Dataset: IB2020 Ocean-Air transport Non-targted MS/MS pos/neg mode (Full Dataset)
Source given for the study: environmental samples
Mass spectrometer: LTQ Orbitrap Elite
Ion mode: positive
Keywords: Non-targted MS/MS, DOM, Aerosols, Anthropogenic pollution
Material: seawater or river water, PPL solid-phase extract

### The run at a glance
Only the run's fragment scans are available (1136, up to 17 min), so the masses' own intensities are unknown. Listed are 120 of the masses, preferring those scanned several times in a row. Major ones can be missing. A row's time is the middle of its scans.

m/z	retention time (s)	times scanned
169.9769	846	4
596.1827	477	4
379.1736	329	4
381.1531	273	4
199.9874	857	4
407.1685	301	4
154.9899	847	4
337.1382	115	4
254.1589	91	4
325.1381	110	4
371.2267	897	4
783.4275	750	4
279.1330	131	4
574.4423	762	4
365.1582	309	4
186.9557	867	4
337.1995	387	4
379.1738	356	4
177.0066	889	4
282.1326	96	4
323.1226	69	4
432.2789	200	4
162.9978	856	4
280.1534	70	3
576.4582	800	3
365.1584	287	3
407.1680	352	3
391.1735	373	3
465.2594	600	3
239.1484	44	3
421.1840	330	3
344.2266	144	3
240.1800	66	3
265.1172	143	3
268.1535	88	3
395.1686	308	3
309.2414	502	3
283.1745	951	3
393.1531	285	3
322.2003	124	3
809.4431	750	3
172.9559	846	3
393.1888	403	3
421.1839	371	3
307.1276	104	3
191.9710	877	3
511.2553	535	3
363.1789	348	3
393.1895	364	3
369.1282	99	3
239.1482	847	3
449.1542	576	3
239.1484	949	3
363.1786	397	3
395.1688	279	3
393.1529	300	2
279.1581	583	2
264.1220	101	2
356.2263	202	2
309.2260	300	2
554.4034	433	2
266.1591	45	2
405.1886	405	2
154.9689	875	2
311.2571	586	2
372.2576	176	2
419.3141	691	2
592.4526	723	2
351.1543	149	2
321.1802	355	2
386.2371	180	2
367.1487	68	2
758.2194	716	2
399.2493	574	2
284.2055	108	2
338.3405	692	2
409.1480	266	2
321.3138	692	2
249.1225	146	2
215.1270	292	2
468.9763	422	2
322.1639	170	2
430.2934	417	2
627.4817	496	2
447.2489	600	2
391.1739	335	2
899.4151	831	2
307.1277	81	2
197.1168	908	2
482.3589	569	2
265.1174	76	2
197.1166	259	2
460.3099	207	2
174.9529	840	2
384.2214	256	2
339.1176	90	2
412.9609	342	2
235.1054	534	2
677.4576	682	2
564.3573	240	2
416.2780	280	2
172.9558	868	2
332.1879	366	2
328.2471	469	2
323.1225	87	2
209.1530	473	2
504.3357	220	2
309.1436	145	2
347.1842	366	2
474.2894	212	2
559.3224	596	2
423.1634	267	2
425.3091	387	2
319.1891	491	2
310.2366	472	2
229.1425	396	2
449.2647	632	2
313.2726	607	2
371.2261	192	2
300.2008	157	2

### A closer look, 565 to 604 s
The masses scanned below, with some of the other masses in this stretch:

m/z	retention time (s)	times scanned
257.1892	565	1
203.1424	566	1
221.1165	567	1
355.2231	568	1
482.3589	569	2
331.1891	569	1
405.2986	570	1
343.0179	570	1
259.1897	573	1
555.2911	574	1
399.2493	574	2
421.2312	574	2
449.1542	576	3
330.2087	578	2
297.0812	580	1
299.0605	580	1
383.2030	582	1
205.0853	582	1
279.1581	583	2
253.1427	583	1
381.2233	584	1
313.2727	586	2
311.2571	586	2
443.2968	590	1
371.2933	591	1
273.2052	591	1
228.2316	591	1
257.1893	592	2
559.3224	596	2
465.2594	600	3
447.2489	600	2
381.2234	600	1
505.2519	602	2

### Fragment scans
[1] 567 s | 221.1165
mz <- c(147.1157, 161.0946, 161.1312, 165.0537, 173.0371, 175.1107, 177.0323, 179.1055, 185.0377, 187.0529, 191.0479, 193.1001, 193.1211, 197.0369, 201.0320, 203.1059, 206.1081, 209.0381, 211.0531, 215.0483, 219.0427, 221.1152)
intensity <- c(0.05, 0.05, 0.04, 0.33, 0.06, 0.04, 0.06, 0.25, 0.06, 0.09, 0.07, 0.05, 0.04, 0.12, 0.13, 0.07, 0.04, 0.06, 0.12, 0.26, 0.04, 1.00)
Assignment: Composition C13H17O3+; not identified further.

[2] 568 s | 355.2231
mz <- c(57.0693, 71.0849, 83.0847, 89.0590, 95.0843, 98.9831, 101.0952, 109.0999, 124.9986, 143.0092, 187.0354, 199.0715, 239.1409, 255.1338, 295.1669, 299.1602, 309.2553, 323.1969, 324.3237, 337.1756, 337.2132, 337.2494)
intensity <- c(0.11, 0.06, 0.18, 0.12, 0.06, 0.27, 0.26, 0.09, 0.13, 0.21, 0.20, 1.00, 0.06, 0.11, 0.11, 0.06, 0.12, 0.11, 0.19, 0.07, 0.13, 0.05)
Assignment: Ion C16H36O6P+, likely [M+H]+ of C16H35O6P; structure open. Estimated probability 0.90.
Peak assignments: 57.0693 = C4H9+; 71.0849 = C5H11+; 83.0847 = C6H11+; 89.0590 = C4H9O2+; 95.0843 = C7H11+; 98.9831 = H4O4P+; 101.0952 = C6H13O+; 109.0999 = C8H13+; 124.9986 = C2H6O4P+; 143.0092 = C2H8O5P+; 187.0354 = C4H12O6P+ (C12H24 lost); 199.0715 = C6H16O5P+ (C10H20O lost); 255.1338 = C10H24O5P+ (C6H12O lost); 299.1602 = C12H28O6P+ (C4H8 lost)
Chance of each structure for C16H35O6P [M+H]+: CCCCOCCOP(=O)(OCCCC)OCCOCCCC (in silico) (0.22); something else (0.78)

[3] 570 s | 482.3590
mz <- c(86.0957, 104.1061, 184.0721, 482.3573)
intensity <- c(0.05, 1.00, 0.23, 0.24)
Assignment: Probably LPC O-16:0, C24H52NO6P, as [M+H]+. Estimated probability 0.84.
Peak assignments: 86.0957 = C5H12N+; 104.1061 = C5H14NO+; 184.0721 = C5H15NO4P+; 482.3573 = C24H53NO6P+ precursor

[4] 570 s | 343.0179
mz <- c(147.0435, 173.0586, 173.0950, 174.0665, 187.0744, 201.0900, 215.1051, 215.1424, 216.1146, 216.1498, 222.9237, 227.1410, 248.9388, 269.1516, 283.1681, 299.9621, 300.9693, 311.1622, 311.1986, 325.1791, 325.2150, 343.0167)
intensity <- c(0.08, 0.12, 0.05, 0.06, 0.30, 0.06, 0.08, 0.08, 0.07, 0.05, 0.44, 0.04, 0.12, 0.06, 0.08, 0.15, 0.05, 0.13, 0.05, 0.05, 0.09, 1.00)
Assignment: Reads as calcium adduct ion (CaC9H14NO9Na+). Estimated probability 0.52.

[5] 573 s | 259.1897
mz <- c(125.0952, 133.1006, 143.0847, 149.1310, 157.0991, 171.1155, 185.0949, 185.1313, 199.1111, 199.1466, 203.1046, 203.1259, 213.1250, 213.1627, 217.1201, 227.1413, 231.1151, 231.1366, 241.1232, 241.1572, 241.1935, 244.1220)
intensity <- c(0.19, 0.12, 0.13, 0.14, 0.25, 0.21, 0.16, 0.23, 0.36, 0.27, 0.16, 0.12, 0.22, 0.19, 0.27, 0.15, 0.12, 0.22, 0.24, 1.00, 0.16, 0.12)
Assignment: Composition C14H27O4+; not identified further. This scan alone may not settle the call.

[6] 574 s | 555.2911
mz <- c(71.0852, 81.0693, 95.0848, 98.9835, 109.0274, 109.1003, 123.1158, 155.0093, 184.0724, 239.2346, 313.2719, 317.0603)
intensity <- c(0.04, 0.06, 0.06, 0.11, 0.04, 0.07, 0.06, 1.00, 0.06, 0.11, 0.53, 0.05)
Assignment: Probably LPI 16:0, C25H49O12P, as [M+H-H2O]+. Estimated probability 0.82.
Peak assignments: 71.0852 = C5H11+; 81.0693 = C6H9+; 95.0848 = C7H11+; 98.9835 = H4O4P+; 109.0274 = C6H5O2+; 109.1003 = C8H13+; 123.1158 = C9H15+; 155.0093 = C3H8O5P+; 239.2346 = C16H31O+; 313.2719 = C19H37O3+; 317.0603 = C9H18O10P+

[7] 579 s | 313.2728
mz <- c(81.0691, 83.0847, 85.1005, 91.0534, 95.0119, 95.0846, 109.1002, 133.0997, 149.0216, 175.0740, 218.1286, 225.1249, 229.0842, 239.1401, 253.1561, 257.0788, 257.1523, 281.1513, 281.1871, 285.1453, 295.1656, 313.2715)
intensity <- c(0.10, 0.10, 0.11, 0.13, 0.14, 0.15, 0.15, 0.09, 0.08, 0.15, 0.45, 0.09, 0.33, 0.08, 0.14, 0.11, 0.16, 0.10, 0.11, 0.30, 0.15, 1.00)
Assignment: Composition C19H37O3+; not identified further. This scan alone may not settle the call.

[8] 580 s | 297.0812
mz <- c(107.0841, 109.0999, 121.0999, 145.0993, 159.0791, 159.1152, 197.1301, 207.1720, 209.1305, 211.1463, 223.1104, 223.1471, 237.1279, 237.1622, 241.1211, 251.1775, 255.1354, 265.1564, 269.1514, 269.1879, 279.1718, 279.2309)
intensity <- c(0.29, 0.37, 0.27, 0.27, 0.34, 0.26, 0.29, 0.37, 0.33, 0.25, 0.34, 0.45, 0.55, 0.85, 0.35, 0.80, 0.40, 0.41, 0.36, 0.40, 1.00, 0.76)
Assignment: No formula scored well. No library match.

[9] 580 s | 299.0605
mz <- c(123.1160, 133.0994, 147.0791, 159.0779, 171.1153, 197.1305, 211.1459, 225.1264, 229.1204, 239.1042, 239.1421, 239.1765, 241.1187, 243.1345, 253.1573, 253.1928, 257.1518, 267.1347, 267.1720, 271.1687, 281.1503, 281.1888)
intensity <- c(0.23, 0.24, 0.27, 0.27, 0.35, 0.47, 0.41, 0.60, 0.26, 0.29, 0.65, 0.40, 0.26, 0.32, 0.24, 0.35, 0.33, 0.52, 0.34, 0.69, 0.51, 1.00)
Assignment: No formula scored well. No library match.

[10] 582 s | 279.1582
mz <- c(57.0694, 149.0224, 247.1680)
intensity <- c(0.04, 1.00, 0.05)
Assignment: Tentatively Dibutyl phthalate, CCCCOC(=O)c1ccccc1C(=O)OCCCC or a related isomer (C16H22O4, [M+H]+). Estimated probability 0.50.
Peak assignments: 57.0694 = C4H9+; 149.0224 = C8H5O3+ (C8H18O lost)

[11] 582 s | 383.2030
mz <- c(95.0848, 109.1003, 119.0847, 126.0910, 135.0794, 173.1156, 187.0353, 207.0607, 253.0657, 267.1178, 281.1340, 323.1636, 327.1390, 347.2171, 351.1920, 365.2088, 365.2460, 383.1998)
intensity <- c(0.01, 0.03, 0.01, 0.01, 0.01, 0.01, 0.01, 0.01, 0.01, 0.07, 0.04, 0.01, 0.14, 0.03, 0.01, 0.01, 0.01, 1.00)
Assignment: [M+Na]+ of C18H32O7, probably Tributyl citrate, CCCCOC(=O)CC(O)(CC(=O)OCCCC)C(=O)OCCCC. Estimated probability 0.82. Class: Carboxylic acids and derivatives.
Peak assignments: 95.0848 = C7H11+; 109.1003 = C8H13+; 119.0847 = C9H11+; 135.0794 = C9H11O+; 173.1156 = C9H17O3+; 207.0607 = C9H12NaO4+ (C9H20O3 lost); 253.0657 = C10H14NaO6+ (C8H18O lost); 267.1178 = C12H20NaO5+ (C6H12O2 lost); 281.1340 = C13H22NaO5+ (C5H10O2 lost); 327.1390 = C14H24NaO7+ (C4H8 lost); 383.1998 = C18H32NaO7+ precursor
Chance of each structure for C18H32O7 [M+Na]+: Tributyl citrate, CCCCOC(=O)CC(O)(CC(=O)OCCCC)C(=O)OCCCC (0.82); tris(2-methylpropyl) 2-hydroxypropane-1,2,3-tricarboxylate, CC(C)COC(=O)CC(O)(CC(=O)OCC(C)C)C(=O)OCC(C)C (0.06); something else (0.12)

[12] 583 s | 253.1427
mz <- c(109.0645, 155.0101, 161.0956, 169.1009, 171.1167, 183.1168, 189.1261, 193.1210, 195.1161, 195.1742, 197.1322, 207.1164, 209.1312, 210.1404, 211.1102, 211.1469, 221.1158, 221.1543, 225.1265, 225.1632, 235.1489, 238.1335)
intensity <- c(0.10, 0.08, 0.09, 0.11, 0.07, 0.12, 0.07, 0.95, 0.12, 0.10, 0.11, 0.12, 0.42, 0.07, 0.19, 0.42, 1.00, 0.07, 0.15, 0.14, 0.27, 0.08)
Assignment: Composition C14H21O4+; not identified further.

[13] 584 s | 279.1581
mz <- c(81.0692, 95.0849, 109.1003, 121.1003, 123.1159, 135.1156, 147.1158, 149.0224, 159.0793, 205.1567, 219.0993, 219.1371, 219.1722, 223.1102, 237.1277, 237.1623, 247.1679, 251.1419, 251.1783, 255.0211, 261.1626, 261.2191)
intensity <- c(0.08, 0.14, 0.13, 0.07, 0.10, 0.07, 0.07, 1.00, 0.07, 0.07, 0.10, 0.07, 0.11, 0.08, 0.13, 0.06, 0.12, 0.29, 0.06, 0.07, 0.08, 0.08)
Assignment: Ion C16H23O4+, likely [M+H]+ of C16H22O4; structure open. Estimated probability 1.00.
Peak assignments: 81.0692 = C6H9+ (C10H14O4 lost); 95.0849 = C7H11+ (C9H12O4 lost); 109.1003 = C8H13+ (C8H10O4 lost); 121.1003 = C9H13+ (C7H10O4 lost); 123.1159 = C9H15+ (C7H8O4 lost); 135.1156 = C10H15+ (C6H8O4 lost); 147.1158 = C11H15+ (C5H8O4 lost); 149.0224 = C8H5O3+ (C8H18O lost); 159.0793 = C11H11O+ (C5H12O3 lost); 205.1567 = C14H21O+ (C2H2O3 lost); 219.0993 = C13H15O3+ (C3H8O lost); 219.1371 = C14H19O2+ (C2H4O2 lost)
Chance of each structure for C16H22O4 [M+H]+: Dibutyl phthalate, CCCCOC(=O)c1ccccc1C(=O)OCCCC (0.17); Diisobutyl phthalate, CC(C)COC(=O)c1ccccc1C(=O)OCC(C)C (0.05); methyl 2-[4-(1-acetyloxy-2-methylpropyl)phenyl]propanoate, COC(=O)C(C)c1ccc(C(OC(C)=O)C(C)C)cc1 (0.03); something else (0.75)

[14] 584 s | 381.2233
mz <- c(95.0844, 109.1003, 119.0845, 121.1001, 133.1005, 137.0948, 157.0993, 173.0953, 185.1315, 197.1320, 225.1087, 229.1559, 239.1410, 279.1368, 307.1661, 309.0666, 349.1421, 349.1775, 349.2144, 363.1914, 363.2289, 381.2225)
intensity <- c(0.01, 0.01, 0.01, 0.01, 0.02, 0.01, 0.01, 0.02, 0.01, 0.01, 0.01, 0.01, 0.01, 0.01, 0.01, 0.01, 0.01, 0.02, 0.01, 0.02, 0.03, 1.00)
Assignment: Low-mass fragments fit 137.0948 C9H13O+, 133.1005 C10H13+, 121.1001 C9H13+, 119.0845 C9H11+, 109.1003 C8H13+, 95.0844 C7H11+. No formula scored well. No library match.

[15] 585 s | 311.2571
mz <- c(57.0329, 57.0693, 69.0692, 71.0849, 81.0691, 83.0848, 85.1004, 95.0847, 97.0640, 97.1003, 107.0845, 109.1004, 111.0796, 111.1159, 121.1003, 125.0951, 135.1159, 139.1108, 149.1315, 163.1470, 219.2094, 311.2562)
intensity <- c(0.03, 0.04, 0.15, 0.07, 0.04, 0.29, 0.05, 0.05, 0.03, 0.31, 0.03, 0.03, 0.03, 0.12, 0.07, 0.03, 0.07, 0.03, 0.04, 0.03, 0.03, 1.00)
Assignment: Ion C19H35O3+, likely [M+H-H2O]+ of C19H36O4; structure open. Estimated probability 0.87.
Peak assignments: 57.0329 = C3H5O+; 57.0693 = C4H9+; 69.0692 = C5H9+; 71.0849 = C5H11+; 81.0691 = C6H9+; 83.0848 = C6H11+; 85.1004 = C6H13+; 95.0847 = C7H11+; 97.0640 = C6H9O+; 97.1003 = C7H13+; 107.0845 = C8H11+; 109.1004 = C8H13+; 111.0796 = C7H11O+; 111.1159 = C8H15+; 121.1003 = C9H13+ (C10H22O3 lost); 125.0951 = C8H13O+ (C11H22O2 lost); 135.1159 = C10H15+ (C9H20O3 lost); 139.1108 = C9H15O+ (C10H20O2 lost); 149.1315 = C11H17+ (C8H18O3 lost); 163.1470 = C12H19+ (C7H16O3 lost); 219.2094 = C16H27+ (C3H8O3 lost); 311.2562 = C19H35O3+ precursor

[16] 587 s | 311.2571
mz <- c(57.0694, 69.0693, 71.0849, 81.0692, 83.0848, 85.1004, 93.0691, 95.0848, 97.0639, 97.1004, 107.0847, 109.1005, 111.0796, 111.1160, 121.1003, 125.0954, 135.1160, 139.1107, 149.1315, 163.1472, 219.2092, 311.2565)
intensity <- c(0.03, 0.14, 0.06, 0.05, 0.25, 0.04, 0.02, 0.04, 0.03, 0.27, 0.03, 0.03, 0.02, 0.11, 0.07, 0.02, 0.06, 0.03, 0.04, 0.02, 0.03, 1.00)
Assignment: Ion C19H35O3+, likely [M+H-H2O]+ of C19H36O4; structure open. Estimated probability 0.88.
Peak assignments: 57.0694 = C4H9+; 69.0693 = C5H9+; 71.0849 = C5H11+; 81.0692 = C6H9+; 83.0848 = C6H11+; 85.1004 = C6H13+; 93.0691 = C7H9+; 95.0848 = C7H11+; 97.0639 = C6H9O+; 97.1004 = C7H13+; 107.0847 = C8H11+; 109.1005 = C8H13+; 111.0796 = C7H11O+; 111.1160 = C8H15+; 121.1003 = C9H13+ (C10H22O3 lost); 125.0954 = C8H13O+ (C11H22O2 lost); 135.1160 = C10H15+ (C9H20O3 lost); 139.1107 = C9H15O+ (C10H20O2 lost); 149.1315 = C11H17+ (C8H18O3 lost); 163.1472 = C12H19+ (C7H16O3 lost); 219.2092 = C16H27+ (C3H8O3 lost); 311.2565 = C19H35O3+ precursor

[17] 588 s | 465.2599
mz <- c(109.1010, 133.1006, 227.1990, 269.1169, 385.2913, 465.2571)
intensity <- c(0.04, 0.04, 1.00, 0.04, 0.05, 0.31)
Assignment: Ion formula probably C22H42O8P+. This ion alone may not settle the call. Estimated probability 0.63.
Peak assignments: 109.1010 = C8H13+; 133.1006 = C10H13+; 227.1990 = C14H27O2+; 385.2913 = C22H41O5+ (HPO3 lost); 465.2571 = C22H42O8P+ precursor

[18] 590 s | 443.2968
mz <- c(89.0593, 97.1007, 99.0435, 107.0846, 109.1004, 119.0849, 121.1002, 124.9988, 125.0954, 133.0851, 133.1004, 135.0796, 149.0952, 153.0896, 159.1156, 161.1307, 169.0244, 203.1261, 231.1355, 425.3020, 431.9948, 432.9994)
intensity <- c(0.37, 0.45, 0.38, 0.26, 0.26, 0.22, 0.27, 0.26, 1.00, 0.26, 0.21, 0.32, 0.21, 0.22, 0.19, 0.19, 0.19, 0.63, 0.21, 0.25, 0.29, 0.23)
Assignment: Ion formula probably C22H44NaO7+. This scan alone may not settle the call. Estimated probability 0.89.
Peak assignments: 89.0593 = C4H9O2+; 97.1007 = C7H13+; 99.0435 = C5H7O2+; 107.0846 = C8H11+; 109.1004 = C8H13+; 119.0849 = C9H11+; 121.1002 = C9H13+; 125.0954 = C8H13O+; 133.0851 = C6H13O3+; 133.1004 = C10H13+; 135.0796 = C9H11O+; 149.0952 = C10H13O+; 153.0896 = C9H13O2+; 159.1156 = C12H15+; 161.1307 = C12H17+; 203.1261 = C10H19O4+; 231.1355 = C15H19O2+
Chance of each structure for C22H44O7 [M+Na]+: 3,6,9,12,15-Pentaoxaheptacosanoicacid, CCCCCCCCCCCCOCCOCCOCCOCCOCC(=O)O (0.33); something else (0.67)

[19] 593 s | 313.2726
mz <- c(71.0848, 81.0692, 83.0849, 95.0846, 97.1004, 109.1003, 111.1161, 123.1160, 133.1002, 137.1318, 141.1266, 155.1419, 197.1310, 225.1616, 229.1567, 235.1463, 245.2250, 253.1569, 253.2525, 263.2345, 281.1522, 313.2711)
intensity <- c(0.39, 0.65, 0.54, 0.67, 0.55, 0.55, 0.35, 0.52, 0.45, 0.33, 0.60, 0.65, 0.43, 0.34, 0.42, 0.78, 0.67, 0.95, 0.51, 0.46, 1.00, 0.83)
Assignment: Ion C19H37O3+, likely [M+H]+ of C19H36O3; structure open. Estimated probability 0.82.
Peak assignments: 71.0848 = C5H11+; 81.0692 = C6H9+; 83.0849 = C6H11+; 95.0846 = C7H11+; 97.1004 = C7H13+; 109.1003 = C8H13+; 111.1161 = C8H15+; 123.1160 = C9H15+ (C10H22O3 lost); 133.1002 = C10H13+; 137.1318 = C10H17+ (C9H20O3 lost); 141.1266 = C9H17O+ (C10H20O2 lost); 155.1419 = C10H19O+ (C9H18O2 lost); 245.2250 = C18H29+; 263.2345 = C18H31O+; 313.2711 = C19H37O3+ precursor

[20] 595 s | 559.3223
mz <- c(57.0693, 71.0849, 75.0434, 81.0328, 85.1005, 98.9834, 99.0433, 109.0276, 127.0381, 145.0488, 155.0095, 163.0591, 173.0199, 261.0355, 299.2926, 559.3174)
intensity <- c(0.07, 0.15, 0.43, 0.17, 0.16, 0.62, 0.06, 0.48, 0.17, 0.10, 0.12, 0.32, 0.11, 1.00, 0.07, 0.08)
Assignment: A weak lead: LPI O-16:0, C25H51O11P, [M+H]+. Estimated probability 0.66.
Peak assignments: 57.0693 = C4H9+; 71.0849 = C5H11+; 75.0434 = C3H7O2+; 81.0328 = C5H5O+; 85.1005 = C6H13+; 98.9834 = H4O4P+; 99.0433 = C5H7O2+; 109.0276 = C6H5O2+; 127.0381 = C6H7O3+; 145.0488 = C6H9O4+; 155.0095 = C3H8O5P+; 163.0591 = C6H11O5+; 173.0199 = C3H10O6P+; 261.0355 = C6H14O9P+; 299.2926 = C19H39O2+; 559.3174 = C25H52O11P+ precursor

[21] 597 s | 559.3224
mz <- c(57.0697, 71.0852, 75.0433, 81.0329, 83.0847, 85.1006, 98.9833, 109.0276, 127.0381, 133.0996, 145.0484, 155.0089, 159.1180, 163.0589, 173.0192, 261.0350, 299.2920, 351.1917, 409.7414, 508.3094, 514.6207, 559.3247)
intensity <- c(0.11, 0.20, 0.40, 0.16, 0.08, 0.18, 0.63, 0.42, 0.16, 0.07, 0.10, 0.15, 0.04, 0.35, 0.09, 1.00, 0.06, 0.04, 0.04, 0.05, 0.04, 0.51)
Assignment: Tentative formulas, best first: C25H52O11P+ 0.75; C30H48NaO8+ 0.25. Top candidate: [M+H]+ of C25H51O11P. Under C25H52O11P+: peaks explained: 299.2920 C19H39O2+, 261.0350 C6H14O9P+, 173.0192 C3H10O6P+, 163.0589 C6H11O5+, 155.0089 C3H8O5P+, 145.0484 C6H9O4+, 133.0996 C10H13+, 127.0381 C6H7O3+, 109.0276 C6H5O2+, 98.9833 H4O4P+, 85.1006 C6H13+, 83.0847 C6H11+, 81.0329 C5H5O+, 75.0433 C3H7O2+, 71.0852 C5H11+, 57.0697 C4H9+. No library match.

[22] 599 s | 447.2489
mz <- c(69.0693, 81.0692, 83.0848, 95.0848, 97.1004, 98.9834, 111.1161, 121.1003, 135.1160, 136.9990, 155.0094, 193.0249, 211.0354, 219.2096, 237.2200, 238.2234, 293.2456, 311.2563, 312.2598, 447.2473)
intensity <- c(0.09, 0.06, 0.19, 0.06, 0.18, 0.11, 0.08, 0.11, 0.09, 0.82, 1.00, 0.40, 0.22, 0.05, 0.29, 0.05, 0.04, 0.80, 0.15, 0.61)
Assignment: Ion formula probably C22H40O7P+. Estimated probability 0.78. Class: Glycerophospholipids.
Peak assignments: 69.0693 = C5H9+; 81.0692 = C6H9+; 83.0848 = C6H11+; 95.0848 = C7H11+; 97.1004 = C7H13+; 98.9834 = H4O4P+; 111.1161 = C8H15+; 121.1003 = C9H13+; 135.1160 = C10H15+; 136.9990 = C3H6O4P+; 155.0094 = C3H8O5P+; 193.0249 = C6H10O5P+; 211.0354 = C6H12O6P+; 219.2096 = C16H27+; 237.2200 = C16H29O+; 293.2456 = C19H33O2+ (C3H7O5P lost); 311.2563 = C19H35O3+ (C3H5O4P lost); 447.2473 = C22H40O7P+ precursor

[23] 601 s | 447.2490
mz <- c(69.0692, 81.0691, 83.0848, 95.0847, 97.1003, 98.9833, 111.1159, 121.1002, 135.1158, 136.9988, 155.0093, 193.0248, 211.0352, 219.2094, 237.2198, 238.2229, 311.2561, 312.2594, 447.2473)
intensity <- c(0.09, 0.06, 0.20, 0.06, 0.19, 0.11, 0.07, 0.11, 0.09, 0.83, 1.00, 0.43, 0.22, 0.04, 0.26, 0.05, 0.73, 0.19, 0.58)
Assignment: Ion formula probably C22H40O7P+. Estimated probability 0.78. Class: Glycerophospholipids.
Peak assignments: 69.0692 = C5H9+; 81.0691 = C6H9+; 83.0848 = C6H11+; 95.0847 = C7H11+; 97.1003 = C7H13+; 98.9833 = H4O4P+; 111.1159 = C8H15+; 121.1002 = C9H13+; 135.1158 = C10H15+; 136.9988 = C3H6O4P+; 155.0093 = C3H8O5P+; 193.0248 = C6H10O5P+; 211.0352 = C6H12O6P+; 219.2094 = C16H27+; 237.2198 = C16H29O+; 311.2561 = C19H35O3+ (C3H5O4P lost); 447.2473 = C22H40O7P+ precursor

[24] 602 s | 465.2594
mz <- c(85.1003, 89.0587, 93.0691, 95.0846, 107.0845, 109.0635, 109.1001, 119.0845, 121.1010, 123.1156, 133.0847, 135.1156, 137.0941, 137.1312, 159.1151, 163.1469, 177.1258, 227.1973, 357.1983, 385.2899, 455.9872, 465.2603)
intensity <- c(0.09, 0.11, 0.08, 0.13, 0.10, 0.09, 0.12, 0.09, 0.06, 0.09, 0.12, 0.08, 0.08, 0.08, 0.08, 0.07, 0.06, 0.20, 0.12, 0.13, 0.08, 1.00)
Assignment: Ion formula probably C22H42O8P+. This ion alone may not settle the call. Estimated probability 0.76.
Peak assignments: 85.1003 = C6H13+; 89.0587 = C4H9O2+; 93.0691 = C7H9+; 95.0846 = C7H11+; 107.0845 = C8H11+; 109.0635 = C7H9O+; 109.1001 = C8H13+; 119.0845 = C9H11+; 121.1010 = C9H13+; 123.1156 = C9H15+; 133.0847 = C6H13O3+; 135.1156 = C10H15+; 137.1312 = C10H17+; 159.1151 = C12H15+; 163.1469 = C12H19+; 177.1258 = C12H17O+; 465.2603 = C22H42O8P+ precursor

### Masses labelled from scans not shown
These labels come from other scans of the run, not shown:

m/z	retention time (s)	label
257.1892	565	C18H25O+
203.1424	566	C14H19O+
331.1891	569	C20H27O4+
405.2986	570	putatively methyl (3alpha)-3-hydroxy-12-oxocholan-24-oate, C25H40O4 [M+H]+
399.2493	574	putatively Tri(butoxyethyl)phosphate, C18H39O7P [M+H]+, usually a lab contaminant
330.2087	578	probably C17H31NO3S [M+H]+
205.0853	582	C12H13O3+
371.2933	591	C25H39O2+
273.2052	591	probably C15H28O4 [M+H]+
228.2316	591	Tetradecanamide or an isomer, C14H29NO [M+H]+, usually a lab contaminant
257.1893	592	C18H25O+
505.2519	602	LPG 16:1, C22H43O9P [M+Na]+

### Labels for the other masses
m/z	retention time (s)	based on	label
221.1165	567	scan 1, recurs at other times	probably C13H17O3+ (perhaps background, or a peak's tail)
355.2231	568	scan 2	probably C16H35O6P [M+H]+
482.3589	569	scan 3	likely LPC O-16:0, C24H52NO6P [M+H]+
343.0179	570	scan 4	probably a calcium adduct ion
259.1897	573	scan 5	probably C14H27O4+
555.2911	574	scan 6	likely LPI 16:0, C25H49O12P [M+H-H2O]+
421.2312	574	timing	probably [M+Na]+ of the molecule that gives 399.2493 (putatively Tri(butoxyethyl)phosphate), usually a lab contaminant
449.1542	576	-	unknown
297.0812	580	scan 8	unknown
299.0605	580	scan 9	unknown
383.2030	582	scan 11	likely Tributyl citrate, C18H32O7 [M+Na]+, usually a lab contaminant
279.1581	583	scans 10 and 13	tentatively Dibutyl phthalate or an isomer, C16H22O4 [M+H]+, usually a lab contaminant
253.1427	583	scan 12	probably C14H21O4+
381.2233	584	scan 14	unknown
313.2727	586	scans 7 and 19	probably C19H36O3 [M+H]+
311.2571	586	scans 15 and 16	probably C19H36O4 [M+H-H2O]+
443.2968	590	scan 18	tentatively C22H44NaO7+
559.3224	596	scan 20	tentatively LPI O-16:0, C25H51O11P [M+H]+
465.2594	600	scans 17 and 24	tentatively C22H42O8P+
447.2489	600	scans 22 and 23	tentatively C22H40O7P+
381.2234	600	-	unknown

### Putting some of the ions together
- At 574 s, 2 masses probably come from one molecule, putatively Tri(butoxyethyl)phosphate (C18H39O7P), usually a lab contaminant: 399.2493 [M+H]+ and 421.2312 [M+Na]+.